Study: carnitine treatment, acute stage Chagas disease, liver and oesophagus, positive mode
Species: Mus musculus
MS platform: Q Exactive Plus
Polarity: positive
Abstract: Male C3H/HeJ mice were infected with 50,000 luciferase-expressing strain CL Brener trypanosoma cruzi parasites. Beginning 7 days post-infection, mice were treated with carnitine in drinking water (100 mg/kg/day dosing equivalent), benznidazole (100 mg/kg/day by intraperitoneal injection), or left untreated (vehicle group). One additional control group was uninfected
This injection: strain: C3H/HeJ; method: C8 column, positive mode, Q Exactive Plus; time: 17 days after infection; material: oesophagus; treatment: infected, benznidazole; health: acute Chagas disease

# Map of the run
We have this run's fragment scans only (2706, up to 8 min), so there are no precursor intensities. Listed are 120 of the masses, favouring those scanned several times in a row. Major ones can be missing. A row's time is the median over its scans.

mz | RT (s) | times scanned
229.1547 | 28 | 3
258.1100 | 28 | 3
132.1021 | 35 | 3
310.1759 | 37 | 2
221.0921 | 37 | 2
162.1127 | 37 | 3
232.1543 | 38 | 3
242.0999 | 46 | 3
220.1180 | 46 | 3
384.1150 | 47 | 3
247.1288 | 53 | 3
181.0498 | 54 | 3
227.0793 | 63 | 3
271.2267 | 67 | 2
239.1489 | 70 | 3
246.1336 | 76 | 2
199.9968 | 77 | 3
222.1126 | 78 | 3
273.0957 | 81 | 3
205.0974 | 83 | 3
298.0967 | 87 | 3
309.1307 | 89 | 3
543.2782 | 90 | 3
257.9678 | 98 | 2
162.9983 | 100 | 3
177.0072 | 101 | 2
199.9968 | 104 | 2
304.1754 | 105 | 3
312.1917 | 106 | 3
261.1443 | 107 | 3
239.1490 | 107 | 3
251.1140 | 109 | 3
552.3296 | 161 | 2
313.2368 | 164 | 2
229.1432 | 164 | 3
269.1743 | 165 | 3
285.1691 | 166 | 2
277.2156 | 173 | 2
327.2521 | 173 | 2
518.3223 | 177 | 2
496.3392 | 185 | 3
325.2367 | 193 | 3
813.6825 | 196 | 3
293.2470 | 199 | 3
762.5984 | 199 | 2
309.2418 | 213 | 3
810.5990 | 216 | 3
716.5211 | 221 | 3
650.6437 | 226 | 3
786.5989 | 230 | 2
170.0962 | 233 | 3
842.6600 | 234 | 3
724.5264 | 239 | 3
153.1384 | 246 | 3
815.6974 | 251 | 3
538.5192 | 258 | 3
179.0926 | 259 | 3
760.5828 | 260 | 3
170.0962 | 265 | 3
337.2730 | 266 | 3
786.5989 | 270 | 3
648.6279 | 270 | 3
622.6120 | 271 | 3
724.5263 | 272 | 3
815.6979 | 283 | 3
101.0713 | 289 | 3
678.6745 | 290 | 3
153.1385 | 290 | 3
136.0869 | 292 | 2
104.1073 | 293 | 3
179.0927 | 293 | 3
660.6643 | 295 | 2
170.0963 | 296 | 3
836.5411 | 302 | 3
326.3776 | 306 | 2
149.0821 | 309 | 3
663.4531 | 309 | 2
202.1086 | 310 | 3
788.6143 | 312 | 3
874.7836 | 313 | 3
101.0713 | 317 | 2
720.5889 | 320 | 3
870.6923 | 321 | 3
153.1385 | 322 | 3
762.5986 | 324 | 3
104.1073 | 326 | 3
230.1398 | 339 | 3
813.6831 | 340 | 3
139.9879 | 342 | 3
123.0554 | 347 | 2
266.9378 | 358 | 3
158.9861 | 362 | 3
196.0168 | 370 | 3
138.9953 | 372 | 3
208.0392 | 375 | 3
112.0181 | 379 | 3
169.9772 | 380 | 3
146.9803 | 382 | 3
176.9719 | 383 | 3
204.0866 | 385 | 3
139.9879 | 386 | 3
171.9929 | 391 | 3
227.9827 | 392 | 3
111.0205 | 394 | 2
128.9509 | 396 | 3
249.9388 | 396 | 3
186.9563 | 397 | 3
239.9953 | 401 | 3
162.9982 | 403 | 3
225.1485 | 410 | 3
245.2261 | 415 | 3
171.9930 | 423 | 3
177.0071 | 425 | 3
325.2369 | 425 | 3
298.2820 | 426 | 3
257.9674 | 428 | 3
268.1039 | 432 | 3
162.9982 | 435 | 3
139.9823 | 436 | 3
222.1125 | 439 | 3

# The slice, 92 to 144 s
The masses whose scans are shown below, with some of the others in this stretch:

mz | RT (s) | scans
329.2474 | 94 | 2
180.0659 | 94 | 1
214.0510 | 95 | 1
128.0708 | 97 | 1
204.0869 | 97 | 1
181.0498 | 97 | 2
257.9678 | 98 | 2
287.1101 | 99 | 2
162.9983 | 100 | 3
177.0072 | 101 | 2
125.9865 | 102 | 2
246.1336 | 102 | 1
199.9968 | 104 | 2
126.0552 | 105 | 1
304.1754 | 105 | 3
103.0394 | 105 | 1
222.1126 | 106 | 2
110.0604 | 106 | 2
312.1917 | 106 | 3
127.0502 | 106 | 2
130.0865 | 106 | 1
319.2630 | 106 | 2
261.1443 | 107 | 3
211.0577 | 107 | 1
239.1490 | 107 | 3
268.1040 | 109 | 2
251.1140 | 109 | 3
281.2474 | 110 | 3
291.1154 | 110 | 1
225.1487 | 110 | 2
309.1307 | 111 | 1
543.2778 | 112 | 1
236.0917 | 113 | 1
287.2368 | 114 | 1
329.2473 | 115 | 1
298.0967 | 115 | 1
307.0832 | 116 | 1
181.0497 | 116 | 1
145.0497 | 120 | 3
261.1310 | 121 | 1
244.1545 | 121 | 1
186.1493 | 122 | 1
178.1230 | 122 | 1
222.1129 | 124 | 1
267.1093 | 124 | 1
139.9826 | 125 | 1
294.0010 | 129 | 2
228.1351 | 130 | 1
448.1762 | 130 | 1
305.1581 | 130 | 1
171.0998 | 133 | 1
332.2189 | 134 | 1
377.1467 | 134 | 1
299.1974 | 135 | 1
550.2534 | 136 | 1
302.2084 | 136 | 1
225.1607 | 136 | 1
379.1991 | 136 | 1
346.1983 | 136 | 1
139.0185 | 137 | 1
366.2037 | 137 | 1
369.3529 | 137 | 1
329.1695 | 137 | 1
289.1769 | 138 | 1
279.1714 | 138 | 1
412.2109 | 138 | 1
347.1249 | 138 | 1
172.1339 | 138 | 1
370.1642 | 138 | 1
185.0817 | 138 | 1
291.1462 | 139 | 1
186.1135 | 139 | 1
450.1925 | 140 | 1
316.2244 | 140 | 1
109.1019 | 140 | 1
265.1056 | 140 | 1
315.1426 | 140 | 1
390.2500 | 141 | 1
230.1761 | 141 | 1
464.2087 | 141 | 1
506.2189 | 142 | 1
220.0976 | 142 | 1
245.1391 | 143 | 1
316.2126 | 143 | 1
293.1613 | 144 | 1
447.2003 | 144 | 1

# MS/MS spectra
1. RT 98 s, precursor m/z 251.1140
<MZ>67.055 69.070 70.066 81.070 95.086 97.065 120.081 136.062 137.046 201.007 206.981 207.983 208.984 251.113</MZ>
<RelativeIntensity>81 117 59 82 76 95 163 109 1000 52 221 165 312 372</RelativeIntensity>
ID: Ion formula probably C11H15N4O3+. A better scan would help confirm this. Estimated probability 0.69.
Annotated peaks:
251.113: C11H15N4O3+ (precursor)
137.046: C5H5N4O+ (loss of C6H10O2)
120.081: C8H10N+ (loss of C3H5N3O3)
97.065: C6H9O+ (loss of C5H6N4O2)
95.086: C7H11+ (loss of C4H4N4O3)
81.070: C6H9+ (loss of C5H6N4O3)
70.066: C4H8N+ (loss of C7H7N3O3)
69.070: C5H9+ (loss of C6H6N4O3)
67.055: C5H7+ (loss of C6H8N4O3)

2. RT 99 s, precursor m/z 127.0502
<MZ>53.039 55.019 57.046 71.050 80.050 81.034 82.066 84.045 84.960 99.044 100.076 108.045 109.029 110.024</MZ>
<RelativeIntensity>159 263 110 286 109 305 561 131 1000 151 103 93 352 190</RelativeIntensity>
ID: Likely formula C5H6N2O2 ([M+H]+, ion C5H7N2O2+).

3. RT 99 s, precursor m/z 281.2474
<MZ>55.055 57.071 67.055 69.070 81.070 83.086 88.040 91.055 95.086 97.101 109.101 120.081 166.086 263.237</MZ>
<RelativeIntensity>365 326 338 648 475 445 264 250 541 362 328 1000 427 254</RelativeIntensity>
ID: Losses from the precursor: H2O to 263.237. By mass alone: 109.101 C8H13+, 97.101 C7H13+, 95.086 C7H11+, 83.086 C6H11+, 81.070 C6H9+, 69.070 C5H9+, 67.055 C5H7+, 57.071 C4H9+, 55.055 C4H7+. No formula scored well. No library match.

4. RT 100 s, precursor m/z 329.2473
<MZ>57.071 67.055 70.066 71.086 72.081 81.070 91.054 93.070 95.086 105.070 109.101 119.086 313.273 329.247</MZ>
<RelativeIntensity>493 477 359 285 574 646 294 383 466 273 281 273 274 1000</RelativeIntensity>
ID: By mass alone: 119.086 C9H11+, 109.101 C8H13+, 105.070 C8H9+, 95.086 C7H11+, 93.070 C7H9+, 91.054 C7H7+, 81.070 C6H9+, 72.081 C4H10N+, 71.086 C5H11+, 70.066 C4H8N+, 67.055 C5H7+, 57.071 C4H9+. No formula scored well. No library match.

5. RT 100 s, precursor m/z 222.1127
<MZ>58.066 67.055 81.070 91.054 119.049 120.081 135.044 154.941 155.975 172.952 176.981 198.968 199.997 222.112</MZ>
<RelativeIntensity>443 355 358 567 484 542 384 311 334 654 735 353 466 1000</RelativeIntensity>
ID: The ion is C12H16NO3+. A better scan would help confirm this. Estimated probability 0.96.
Annotated peaks:
222.112: C12H16NO3+ (precursor)
135.044: C8H7O2+ (loss of C4H9NO)
120.081: C8H10N+ (loss of C4H6O3)
119.049: C8H7O+ (loss of C4H9NO2)
91.054: C7H7+ (loss of C5H9NO3)
81.070: C6H9+ (loss of C6H7NO3)
67.055: C5H7+ (loss of C7H9NO3)
58.066: C3H8N+ (loss of C9H8O3)

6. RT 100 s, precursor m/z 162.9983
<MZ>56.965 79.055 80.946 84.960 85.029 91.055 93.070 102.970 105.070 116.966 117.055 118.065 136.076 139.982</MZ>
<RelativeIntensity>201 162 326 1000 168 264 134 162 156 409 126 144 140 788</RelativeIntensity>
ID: Reads as inorganic or metal-containing ion. A better scan would help confirm this. Estimated probability 0.78.

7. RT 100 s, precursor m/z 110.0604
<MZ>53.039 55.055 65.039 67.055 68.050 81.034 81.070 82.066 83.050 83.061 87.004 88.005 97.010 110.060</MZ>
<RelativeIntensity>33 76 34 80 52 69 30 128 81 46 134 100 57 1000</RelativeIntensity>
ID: Likely formula C6H7NO ([M+H]+, ion C6H8NO+). A better scan would help confirm this. Estimated probability 0.80.
Possible structures for C6H7NO [M+H]+ (probability):
2-aminophenol, Nc1ccccc1O (4%)
2-methyl-4-oxopent-2-enenitrile, CC(=O)C=C(C)C#N (3%)
3-oxocyclopentanecarbonitrile, N#CC1CCC(=O)C1 (3%)
something else (90%)
Annotated peaks:
110.060: C6H8NO+ (precursor)
83.050: C5H7O+ (loss of HCN)
82.066: C5H8N+ (loss of CO)
81.034: C5H5O+ (loss of CH3N)
68.050: C4H6N+ (loss of C2H2O)
67.055: C5H7+ (loss of HNCO)
65.039: C5H5+ (loss of CH3NO)
55.055: C4H7+ (loss of C2HNO)
53.039: C4H5+ (loss of C2H3NO)

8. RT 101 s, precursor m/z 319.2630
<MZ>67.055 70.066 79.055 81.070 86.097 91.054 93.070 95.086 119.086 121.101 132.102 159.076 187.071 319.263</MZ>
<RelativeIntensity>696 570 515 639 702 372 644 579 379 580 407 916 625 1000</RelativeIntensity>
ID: By mass alone: 121.101 C9H13+, 119.086 C9H11+, 95.086 C7H11+, 93.070 C7H9+, 91.054 C7H7+, 86.097 C5H12N+, 81.070 C6H9+, 79.055 C6H7+, 70.066 C4H8N+, 67.055 C5H7+. No formula scored well. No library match.

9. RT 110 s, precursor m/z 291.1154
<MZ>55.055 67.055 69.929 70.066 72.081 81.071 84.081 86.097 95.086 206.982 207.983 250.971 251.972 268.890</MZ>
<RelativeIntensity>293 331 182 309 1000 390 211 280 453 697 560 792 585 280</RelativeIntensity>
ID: Ion formula probably C15H19N2O2S+. Estimated probability 0.55.
Annotated peaks:
95.086: C7H11+ (loss of C8H8N2O2S)
86.097: C5H12N+
84.081: C5H10N+
81.071: C6H9+
72.081: C4H10N+
70.066: C4H8N+
67.055: C5H7+
55.055: C4H7+

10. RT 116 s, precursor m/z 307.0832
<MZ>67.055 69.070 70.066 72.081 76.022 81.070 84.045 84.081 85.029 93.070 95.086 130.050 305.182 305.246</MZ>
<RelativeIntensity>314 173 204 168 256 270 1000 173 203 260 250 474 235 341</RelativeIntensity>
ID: By mass alone: 95.086 C7H11+, 93.070 C7H9+, 85.029 C4H5O2+, 84.081 C5H10N+, 84.045 C4H6NO+, 81.070 C6H9+, 72.081 C4H10N+, 70.066 C4H8N+, 69.070 C5H9+, 67.055 C5H7+. No formula scored well. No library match.

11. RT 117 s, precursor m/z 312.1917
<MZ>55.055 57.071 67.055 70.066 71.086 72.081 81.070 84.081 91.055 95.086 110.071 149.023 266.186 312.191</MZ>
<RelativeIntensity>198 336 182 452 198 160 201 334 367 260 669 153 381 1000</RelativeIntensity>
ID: Likely formula C15H25N3O4 ([M+H]+, ion C15H26N3O4+). Estimated probability 0.80.
Possible structures for C15H25N3O4 [M+H]+ (probability):
O=C(CCCCCCCCO)NC(Cc1cnc[nH]1)C(=O)O (in silico) (7%)
CCCCCCCC(O)C(=O)NC(Cc1cnc[nH]1)C(=O)O (in silico) (6%)
something else (87%)
Annotated peaks:
312.191: C15H26N3O4+ (precursor)
266.186: C14H24N3O2+ (loss of CH2O2)
149.023: C8H5O3+
110.071: C5H8N3+
95.086: C7H11+
91.055: C7H7+
84.081: C5H10N+
81.070: C6H9+
72.081: C4H10N+
71.086: C5H11+
70.066: C4H8N+
67.055: C5H7+
57.071: C4H9+
55.055: C4H7+

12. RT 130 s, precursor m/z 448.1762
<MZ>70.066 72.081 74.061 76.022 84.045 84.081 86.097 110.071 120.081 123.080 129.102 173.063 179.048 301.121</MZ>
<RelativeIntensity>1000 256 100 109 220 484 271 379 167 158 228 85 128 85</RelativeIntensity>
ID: By mass alone: 123.080 C8H11O+, 120.081 C8H10N+, 110.071 C5H8N3+, 86.097 C5H12N+, 84.081 C5H10N+, 84.045 C4H6NO+, 74.061 C3H8NO+, 72.081 C4H10N+, 70.066 C4H8N+. Tentative formulas, best first: C27H22N5O2+ 0.33. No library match.

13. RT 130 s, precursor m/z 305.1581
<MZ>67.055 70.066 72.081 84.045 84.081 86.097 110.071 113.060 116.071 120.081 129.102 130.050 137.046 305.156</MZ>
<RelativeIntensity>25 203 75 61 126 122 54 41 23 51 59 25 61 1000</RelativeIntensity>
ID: By mass alone: 130.050 C5H8NO3+, 129.102 C6H13N2O+, 120.081 C8H10N+, 116.071 C5H10NO2+, 113.060 C6H9O2+, 110.071 C5H8N3+, 86.097 C5H12N+, 84.081 C5H10N+, 84.045 C4H6NO+, 72.081 C4H10N+, 70.066 C4H8N+, 67.055 C5H7+. No formula scored well. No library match.

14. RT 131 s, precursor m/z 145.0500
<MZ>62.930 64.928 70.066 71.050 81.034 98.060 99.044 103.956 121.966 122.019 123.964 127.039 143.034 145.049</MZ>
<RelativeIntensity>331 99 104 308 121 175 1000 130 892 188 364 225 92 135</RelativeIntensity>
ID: Losses from the precursor: H2O to 127.039, CH2O2 to 99.044, CH2O2 + H2O to 81.034, C2H2O3 to 71.050. By mass alone: 127.039 C6H7O3+, 99.044 C5H7O2+, 81.034 C5H5O+, 71.050 C4H7O+. No formula scored well. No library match.

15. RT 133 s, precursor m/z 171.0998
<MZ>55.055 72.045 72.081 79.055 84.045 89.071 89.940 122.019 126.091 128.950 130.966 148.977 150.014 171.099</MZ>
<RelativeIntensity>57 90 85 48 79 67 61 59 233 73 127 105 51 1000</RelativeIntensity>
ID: Ion formula probably C12H12N+. What was isolated is the M+1 isotope of that ion.

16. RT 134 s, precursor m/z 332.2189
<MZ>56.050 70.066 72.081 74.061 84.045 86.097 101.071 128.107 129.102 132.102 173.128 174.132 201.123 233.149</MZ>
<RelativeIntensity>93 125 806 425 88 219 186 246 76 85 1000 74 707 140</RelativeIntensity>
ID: Likely formula C15H29N3O5 ([M+H]+, ion C15H30N3O5+). Estimated probability 0.96.
Possible structures for C15H29N3O5 [M+H]+ (probability):
Thr-Val-Leu, CC(C)CC(NC(=O)C(NC(=O)C(N)C(C)O)C(C)C)C(=O)O (20%)
Thr-Val-Ile, CCC(C)C(NC(=O)C(NC(=O)C(N)C(C)O)C(C)C)C(=O)O (14%)
something else (66%)
Annotated peaks:
201.123: C9H17N2O3+ (loss of C6H13NO2)
173.128: C8H17N2O2+ (loss of C7H13NO3)
132.102: C6H14NO2+
129.102: C6H13N2O+
128.107: C7H14NO+
101.071: C4H9N2O+
86.097: C5H12N+
84.045: C4H6NO+
74.061: C3H8NO+
72.081: C4H10N+
70.066: C4H8N+
56.050: C3H6N+

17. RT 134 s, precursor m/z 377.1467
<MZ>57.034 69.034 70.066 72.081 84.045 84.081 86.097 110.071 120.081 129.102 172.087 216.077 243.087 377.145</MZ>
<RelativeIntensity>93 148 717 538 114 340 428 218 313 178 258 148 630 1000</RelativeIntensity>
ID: [M+H]+ of C17H20N4O6, probably Riboflavin, Cc1cc2nc3c(=O)[nH]c(=O)nc-3n(CC(O)C(O)C(O)CO)c2cc1C. Estimated probability 0.86. Class: Pteridines and derivatives.
Possible structures for C17H20N4O6 [M+H]+ (probability):
Riboflavin, Cc1cc2nc3c(=O)[nH]c(=O)nc-3n(CC(O)C(O)C(O)CO)c2cc1C (86%)
something else (14%)
Annotated peaks:
377.145: C17H21N4O6+ (precursor)
216.077: C11H10N3O2+ (loss of C6H11NO4)
172.087: C10H10N3+
129.102: C6H13N2O+
120.081: C8H10N+
110.071: C5H8N3+
86.097: C5H12N+
84.081: C5H10N+
84.045: C4H6NO+
72.081: C4H10N+
70.066: C4H8N+
69.034: C4H5O+
57.034: C3H5O+

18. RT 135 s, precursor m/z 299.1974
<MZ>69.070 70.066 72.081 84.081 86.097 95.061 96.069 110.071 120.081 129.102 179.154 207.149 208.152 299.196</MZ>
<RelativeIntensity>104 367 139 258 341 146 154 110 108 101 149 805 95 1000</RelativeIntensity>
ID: Tentative formulas, best first: C15H27N2O4+ 0.65; C16H23N6+ 0.08. Top candidate: [M+H]+ of C15H26N2O4. If C15H27N2O4+: assigned ions: 207.149 C12H19N2O+, 179.154 C11H19N2+, 129.102 C6H13N2O+, 120.081 C8H10N+, 95.061 C5H7N2+, 86.097 C5H12N+, 84.081 C5H10N+, 72.081 C4H10N+, 70.066 C4H8N+, 69.070 C5H9+. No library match.

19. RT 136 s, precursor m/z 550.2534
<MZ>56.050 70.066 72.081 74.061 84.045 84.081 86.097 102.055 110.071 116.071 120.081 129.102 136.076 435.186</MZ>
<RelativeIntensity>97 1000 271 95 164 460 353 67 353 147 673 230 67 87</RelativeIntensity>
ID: By mass alone: 136.076 C8H10NO+, 129.102 C6H13N2O+, 120.081 C8H10N+, 116.071 C5H10NO2+, 110.071 C5H8N3+, 102.055 C4H8NO2+, 86.097 C5H12N+, 84.081 C5H10N+, 84.045 C4H6NO+, 74.061 C3H8NO+, 72.081 C4H10N+, 70.066 C4H8N+, 56.050 C3H6N+. Tentative formulas, best first: C30H36N3O7+ 0.25. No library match.

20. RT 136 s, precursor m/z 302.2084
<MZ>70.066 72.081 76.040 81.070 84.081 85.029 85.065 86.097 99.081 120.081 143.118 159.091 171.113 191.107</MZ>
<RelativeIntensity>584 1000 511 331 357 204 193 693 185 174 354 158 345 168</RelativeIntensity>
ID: Ion formula probably C14H28N3O4+. A better scan would help confirm this. Estimated probability 0.56.
Possible structures for C14H27N3O4 [M+H]+ (probability):
Ala-Val-Ile, CCC(C)C(NC(=O)C(NC(=O)C(C)N)C(C)C)C(=O)O (9%)
Ala-Val-Leu, CC(C)CC(NC(=O)C(NC(=O)C(C)N)C(C)C)C(=O)O (7%)
something else (84%)
Annotated peaks:
191.107: C12H15O2+
171.113: C8H15N2O2+ (loss of C6H13NO2)
159.091: C10H11N2+
143.118: C7H15N2O+ (loss of C7H13NO3)
120.081: C8H10N+
99.081: C6H11O+
86.097: C5H12N+
85.065: C5H9O+
85.029: C4H5O2+
84.081: C5H10N+
81.070: C6H9+
76.040: C2H6NO2+
72.081: C4H10N+
70.066: C4H8N+

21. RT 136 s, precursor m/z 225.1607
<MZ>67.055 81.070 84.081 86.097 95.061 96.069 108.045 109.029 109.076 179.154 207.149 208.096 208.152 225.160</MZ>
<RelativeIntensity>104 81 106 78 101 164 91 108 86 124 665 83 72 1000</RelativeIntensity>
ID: Likely formula C12H20N2O2 ([M+H]+, ion C12H21N2O2+). Estimated probability 0.71.
Annotated peaks:
225.160: C12H21N2O2+ (precursor)
207.149: C12H19N2O+ (loss of H2O)
179.154: C11H19N2+ (loss of CH2O2)
109.076: C6H9N2+ (loss of C6H12O2)
109.029: C6H5O2+ (loss of C6H16N2)
108.045: C6H6NO+ (loss of C6H15NO)
95.061: C5H7N2+ (loss of C7H14O2)
86.097: C5H12N+ (loss of C7H9NO2)
84.081: C5H10N+ (loss of C7H11NO2)
81.070: C6H9+ (loss of C6H12N2O2)
67.055: C5H7+ (loss of C7H14N2O2)

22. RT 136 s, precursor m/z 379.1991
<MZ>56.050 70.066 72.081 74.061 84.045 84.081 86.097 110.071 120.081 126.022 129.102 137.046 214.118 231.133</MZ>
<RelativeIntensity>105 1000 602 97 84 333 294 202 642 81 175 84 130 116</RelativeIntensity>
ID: By mass alone: 129.102 C6H13N2O+, 120.081 C8H10N+, 110.071 C5H8N3+, 86.097 C5H12N+, 84.081 C5H10N+, 84.045 C4H6NO+, 74.061 C3H8NO+, 72.081 C4H10N+, 70.066 C4H8N+, 56.050 C3H6N+. No formula scored well. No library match.

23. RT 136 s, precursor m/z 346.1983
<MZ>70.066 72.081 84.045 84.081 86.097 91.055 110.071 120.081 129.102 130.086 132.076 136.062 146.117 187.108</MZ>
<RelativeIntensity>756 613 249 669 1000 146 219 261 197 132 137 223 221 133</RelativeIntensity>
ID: Ion formula probably C15H28N3O6+. Estimated probability 0.69.
Annotated peaks:
187.108: C8H15N2O3+ (loss of C7H13NO3)
146.117: C7H16NO2+
132.076: C4H10N3O2+
130.086: C6H12NO2+
129.102: C6H13N2O+
120.081: C8H10N+
110.071: C5H8N3+
91.055: C7H7+
86.097: C5H12N+
84.081: C5H10N+
84.045: C4H6NO+
72.081: C4H10N+
70.066: C4H8N+

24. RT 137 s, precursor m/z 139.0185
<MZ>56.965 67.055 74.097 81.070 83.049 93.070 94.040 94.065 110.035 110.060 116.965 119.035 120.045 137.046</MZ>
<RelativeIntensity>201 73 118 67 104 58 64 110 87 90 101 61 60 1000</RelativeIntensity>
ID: Reads as inorganic or metal-containing ion. A better scan would help confirm this. Estimated probability 0.72.

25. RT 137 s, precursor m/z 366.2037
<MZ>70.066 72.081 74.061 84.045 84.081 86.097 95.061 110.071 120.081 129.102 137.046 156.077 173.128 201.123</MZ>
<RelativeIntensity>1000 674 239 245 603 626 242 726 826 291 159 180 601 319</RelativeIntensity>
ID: Likely formula C18H27N3O5 ([M+H]+, ion C18H28N3O5+). A better scan would help confirm this. Estimated probability 0.80.
Possible structures for C18H27N3O5 [M+H]+ (probability):
Val-Thr-Phe, CC(C)C(N)C(=O)NC(C(=O)NC(Cc1ccccc1)C(=O)O)C(C)O (19%)
Thr-Val-Phe, CC(C)C(NC(=O)C(N)C(C)O)C(=O)NC(Cc1ccccc1)C(=O)O (6%)
something else (75%)
Annotated peaks:
201.123: C9H17N2O3+ (loss of C9H11NO2)
173.128: C8H17N2O2+ (loss of C10H11NO3)
156.077: C6H10N3O2+
129.102: C6H13N2O+
120.081: C8H10N+
110.071: C5H8N3+
95.061: C5H7N2+
86.097: C5H12N+
84.081: C5H10N+
84.045: C4H6NO+
74.061: C3H8NO+
72.081: C4H10N+
70.066: C4H8N+

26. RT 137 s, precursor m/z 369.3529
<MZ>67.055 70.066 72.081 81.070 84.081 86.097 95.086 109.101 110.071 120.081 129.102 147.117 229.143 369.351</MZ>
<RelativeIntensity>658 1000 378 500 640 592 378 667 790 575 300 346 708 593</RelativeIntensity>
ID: By mass alone: 147.117 C11H15+, 120.081 C8H10N+, 110.071 C5H8N3+, 109.101 C8H13+, 95.086 C7H11+, 86.097 C5H12N+, 84.081 C5H10N+, 81.070 C6H9+, 72.081 C4H10N+, 70.066 C4H8N+, 67.055 C5H7+. No formula scored well. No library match.

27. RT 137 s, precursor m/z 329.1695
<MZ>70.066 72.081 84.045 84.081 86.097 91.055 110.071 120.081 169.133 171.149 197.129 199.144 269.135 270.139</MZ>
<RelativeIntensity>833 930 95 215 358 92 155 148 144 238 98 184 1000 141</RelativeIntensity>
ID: Ion formula probably C15H25N2O6+. This spectrum alone may not be enough to confirm it. Estimated probability 0.72.
Annotated peaks:
199.144: C10H19N2O2+ (loss of C5H6O4)
197.129: C10H17N2O2+ (loss of C5H8O4)
171.149: C9H19N2O+ (loss of C6H6O5)
169.133: C9H17N2O+ (loss of C6H8O5)
120.081: C8H10N+
91.055: C7H7+
86.097: C5H12N+
84.081: C5H10N+
84.045: C4H6NO+
72.081: C4H10N+
70.066: C4H8N+

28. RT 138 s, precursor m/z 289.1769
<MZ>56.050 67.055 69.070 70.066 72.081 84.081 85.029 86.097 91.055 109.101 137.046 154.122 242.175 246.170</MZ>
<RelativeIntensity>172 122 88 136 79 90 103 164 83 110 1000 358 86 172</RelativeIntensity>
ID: By mass alone: 109.101 C8H13+, 91.055 C7H7+, 86.097 C5H12N+, 85.029 C4H5O2+, 84.081 C5H10N+, 72.081 C4H10N+, 70.066 C4H8N+, 69.070 C5H9+, 67.055 C5H7+, 56.050 C3H6N+. No formula scored well. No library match.

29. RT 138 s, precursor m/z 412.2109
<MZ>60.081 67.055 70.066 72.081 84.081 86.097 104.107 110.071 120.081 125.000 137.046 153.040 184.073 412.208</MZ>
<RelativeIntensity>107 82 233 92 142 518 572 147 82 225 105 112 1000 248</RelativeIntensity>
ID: A weak lead: LPC 9:1;O, C17H34NO8P, [M+H]+. Estimated probability 0.72.
Annotated peaks:
412.208: C17H35NO8P+ (precursor)
184.073: C5H15NO4P+
137.046: C4H9O5+
125.000: C2H6O4P+
120.081: C8H10N+
104.107: C5H14NO+
86.097: C5H12N+
84.081: C5H10N+
72.081: C4H10N+
70.066: C4H8N+
67.055: C5H7+
60.081: C3H10N+

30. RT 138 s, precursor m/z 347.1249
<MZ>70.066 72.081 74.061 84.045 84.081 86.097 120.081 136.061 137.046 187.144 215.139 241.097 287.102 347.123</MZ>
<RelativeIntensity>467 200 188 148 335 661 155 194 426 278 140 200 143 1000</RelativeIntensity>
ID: By mass alone: 120.081 C8H10N+, 86.097 C5H12N+, 84.081 C5H10N+, 84.045 C4H6NO+, 74.061 C3H8NO+, 72.081 C4H10N+, 70.066 C4H8N+. No formula scored well. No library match.

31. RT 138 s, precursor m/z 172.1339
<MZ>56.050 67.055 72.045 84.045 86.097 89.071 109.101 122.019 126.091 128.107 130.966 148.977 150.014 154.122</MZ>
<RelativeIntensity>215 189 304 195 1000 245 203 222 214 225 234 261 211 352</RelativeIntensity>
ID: Ion formula probably C9H18NO2+. Estimated probability 0.76.
Annotated peaks:
154.122: C9H16NO+ (loss of H2O)
128.107: C7H14NO+ (loss of C2H4O)
126.091: C7H12NO+ (loss of C2H6O)
109.101: C8H13+ (loss of CH5NO2)
86.097: C5H12N+ (loss of C4H6O2)
84.045: C4H6NO+ (loss of C5H12O)
72.045: C3H6NO+ (loss of C6H12O)
67.055: C5H7+ (loss of C4H11NO2)
56.050: C3H6N+ (loss of C6H12O2)

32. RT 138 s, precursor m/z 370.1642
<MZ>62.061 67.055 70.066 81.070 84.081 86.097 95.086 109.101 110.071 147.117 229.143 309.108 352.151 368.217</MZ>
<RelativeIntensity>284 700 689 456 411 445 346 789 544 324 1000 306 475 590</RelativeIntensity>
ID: The ion is best explained as C21H24NO5+.
Annotated peaks:
147.117: C11H15+
109.101: C8H13+
95.086: C7H11+
86.097: C5H12N+
84.081: C5H10N+
81.070: C6H9+
70.066: C4H8N+
67.055: C5H7+
62.061: C2H8NO+

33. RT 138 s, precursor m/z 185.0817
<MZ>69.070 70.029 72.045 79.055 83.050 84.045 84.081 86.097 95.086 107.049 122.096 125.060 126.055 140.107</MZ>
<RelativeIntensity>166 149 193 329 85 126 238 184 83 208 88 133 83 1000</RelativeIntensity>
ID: By mass alone: 122.096 C8H12N+, 107.049 C7H7O+, 95.086 C7H11+, 83.050 C5H7O+, 79.055 C6H7+, 69.070 C5H9+. No formula scored well. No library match.

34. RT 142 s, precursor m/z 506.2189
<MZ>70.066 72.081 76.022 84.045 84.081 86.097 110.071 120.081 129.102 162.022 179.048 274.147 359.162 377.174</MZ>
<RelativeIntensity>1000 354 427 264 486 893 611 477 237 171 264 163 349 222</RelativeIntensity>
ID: By mass alone: 120.081 C8H10N+, 110.071 C5H8N3+, 86.097 C5H12N+, 84.081 C5H10N+, 84.045 C4H6NO+, 72.081 C4H10N+, 70.066 C4H8N+. No formula scored well. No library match.

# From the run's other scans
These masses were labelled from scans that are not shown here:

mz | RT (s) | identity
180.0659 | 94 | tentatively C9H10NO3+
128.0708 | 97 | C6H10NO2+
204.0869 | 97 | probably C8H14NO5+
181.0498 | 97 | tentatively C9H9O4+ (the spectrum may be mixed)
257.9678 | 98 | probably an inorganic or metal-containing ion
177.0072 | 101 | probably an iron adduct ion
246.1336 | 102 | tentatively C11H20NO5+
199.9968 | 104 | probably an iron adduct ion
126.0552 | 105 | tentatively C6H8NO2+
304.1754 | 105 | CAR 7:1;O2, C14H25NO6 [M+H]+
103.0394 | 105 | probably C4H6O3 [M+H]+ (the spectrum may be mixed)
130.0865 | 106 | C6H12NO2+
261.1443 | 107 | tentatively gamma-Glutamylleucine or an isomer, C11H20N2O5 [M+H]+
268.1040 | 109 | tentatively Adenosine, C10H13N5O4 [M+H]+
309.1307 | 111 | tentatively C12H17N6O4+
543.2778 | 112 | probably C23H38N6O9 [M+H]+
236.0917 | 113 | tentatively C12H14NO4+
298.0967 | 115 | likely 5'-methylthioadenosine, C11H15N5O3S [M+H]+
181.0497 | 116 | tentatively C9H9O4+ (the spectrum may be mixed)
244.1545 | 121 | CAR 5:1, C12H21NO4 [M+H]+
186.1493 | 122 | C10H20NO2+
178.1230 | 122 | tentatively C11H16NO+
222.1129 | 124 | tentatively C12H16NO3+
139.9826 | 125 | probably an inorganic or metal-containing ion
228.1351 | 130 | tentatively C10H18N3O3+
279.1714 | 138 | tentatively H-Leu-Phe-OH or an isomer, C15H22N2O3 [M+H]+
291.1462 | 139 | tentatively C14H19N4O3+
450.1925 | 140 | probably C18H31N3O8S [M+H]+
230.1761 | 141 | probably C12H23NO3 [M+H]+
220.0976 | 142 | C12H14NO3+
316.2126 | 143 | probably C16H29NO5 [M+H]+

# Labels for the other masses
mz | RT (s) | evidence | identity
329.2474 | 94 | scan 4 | unlabelled
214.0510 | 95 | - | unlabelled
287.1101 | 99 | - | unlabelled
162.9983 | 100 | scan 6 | probably an inorganic or metal-containing ion
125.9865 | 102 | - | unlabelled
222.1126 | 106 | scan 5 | probably C12H16NO3+
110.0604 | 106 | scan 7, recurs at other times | probably C6H7NO [M+H]+ (perhaps background, or a peak's tail)
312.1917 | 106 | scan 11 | probably C15H25N3O4 [M+H]+
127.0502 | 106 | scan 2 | probably C5H6N2O2 [M+H]+
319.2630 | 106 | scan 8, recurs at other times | unlabelled (perhaps background, or a peak's tail)
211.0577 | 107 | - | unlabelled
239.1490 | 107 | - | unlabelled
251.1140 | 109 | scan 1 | tentatively C11H15N4O3+
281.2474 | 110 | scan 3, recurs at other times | unlabelled (perhaps background, or a peak's tail)
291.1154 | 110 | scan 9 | tentatively C15H19N2O2S+
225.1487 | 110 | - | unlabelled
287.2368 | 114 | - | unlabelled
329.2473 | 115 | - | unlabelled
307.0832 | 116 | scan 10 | unlabelled
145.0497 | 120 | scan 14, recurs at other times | unlabelled (perhaps background, or a peak's tail)
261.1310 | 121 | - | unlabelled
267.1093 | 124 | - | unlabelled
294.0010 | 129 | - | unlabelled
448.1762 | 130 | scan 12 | unlabelled
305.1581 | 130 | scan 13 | unlabelled
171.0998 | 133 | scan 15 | perhaps an isotope peak of C12H12N+
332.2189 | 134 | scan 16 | probably C15H29N3O5 [M+H]+
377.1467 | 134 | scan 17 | likely Riboflavin, C17H20N4O6 [M+H]+
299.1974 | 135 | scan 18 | unlabelled
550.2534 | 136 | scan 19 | unlabelled
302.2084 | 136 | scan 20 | tentatively C14H28N3O4+
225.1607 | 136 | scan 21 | probably C12H20N2O2 [M+H]+
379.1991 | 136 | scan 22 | unlabelled
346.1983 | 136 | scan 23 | tentatively C15H28N3O6+
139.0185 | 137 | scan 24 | probably an inorganic or metal-containing ion
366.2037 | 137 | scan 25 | probably C18H27N3O5 [M+H]+
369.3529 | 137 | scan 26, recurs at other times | unlabelled (perhaps background, or a peak's tail)
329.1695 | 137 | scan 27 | tentatively C15H25N2O6+
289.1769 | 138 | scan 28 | unlabelled
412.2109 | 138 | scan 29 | tentatively LPC 9:1;O, C17H34NO8P [M+H]+
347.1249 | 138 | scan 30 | unlabelled
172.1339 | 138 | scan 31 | tentatively C9H18NO2+
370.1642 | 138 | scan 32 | C21H24NO5+
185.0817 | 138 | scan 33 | unlabelled
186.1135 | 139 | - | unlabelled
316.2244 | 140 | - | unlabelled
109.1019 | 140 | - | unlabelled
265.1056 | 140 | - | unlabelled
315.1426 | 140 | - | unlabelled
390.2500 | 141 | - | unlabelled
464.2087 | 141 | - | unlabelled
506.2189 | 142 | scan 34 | unlabelled
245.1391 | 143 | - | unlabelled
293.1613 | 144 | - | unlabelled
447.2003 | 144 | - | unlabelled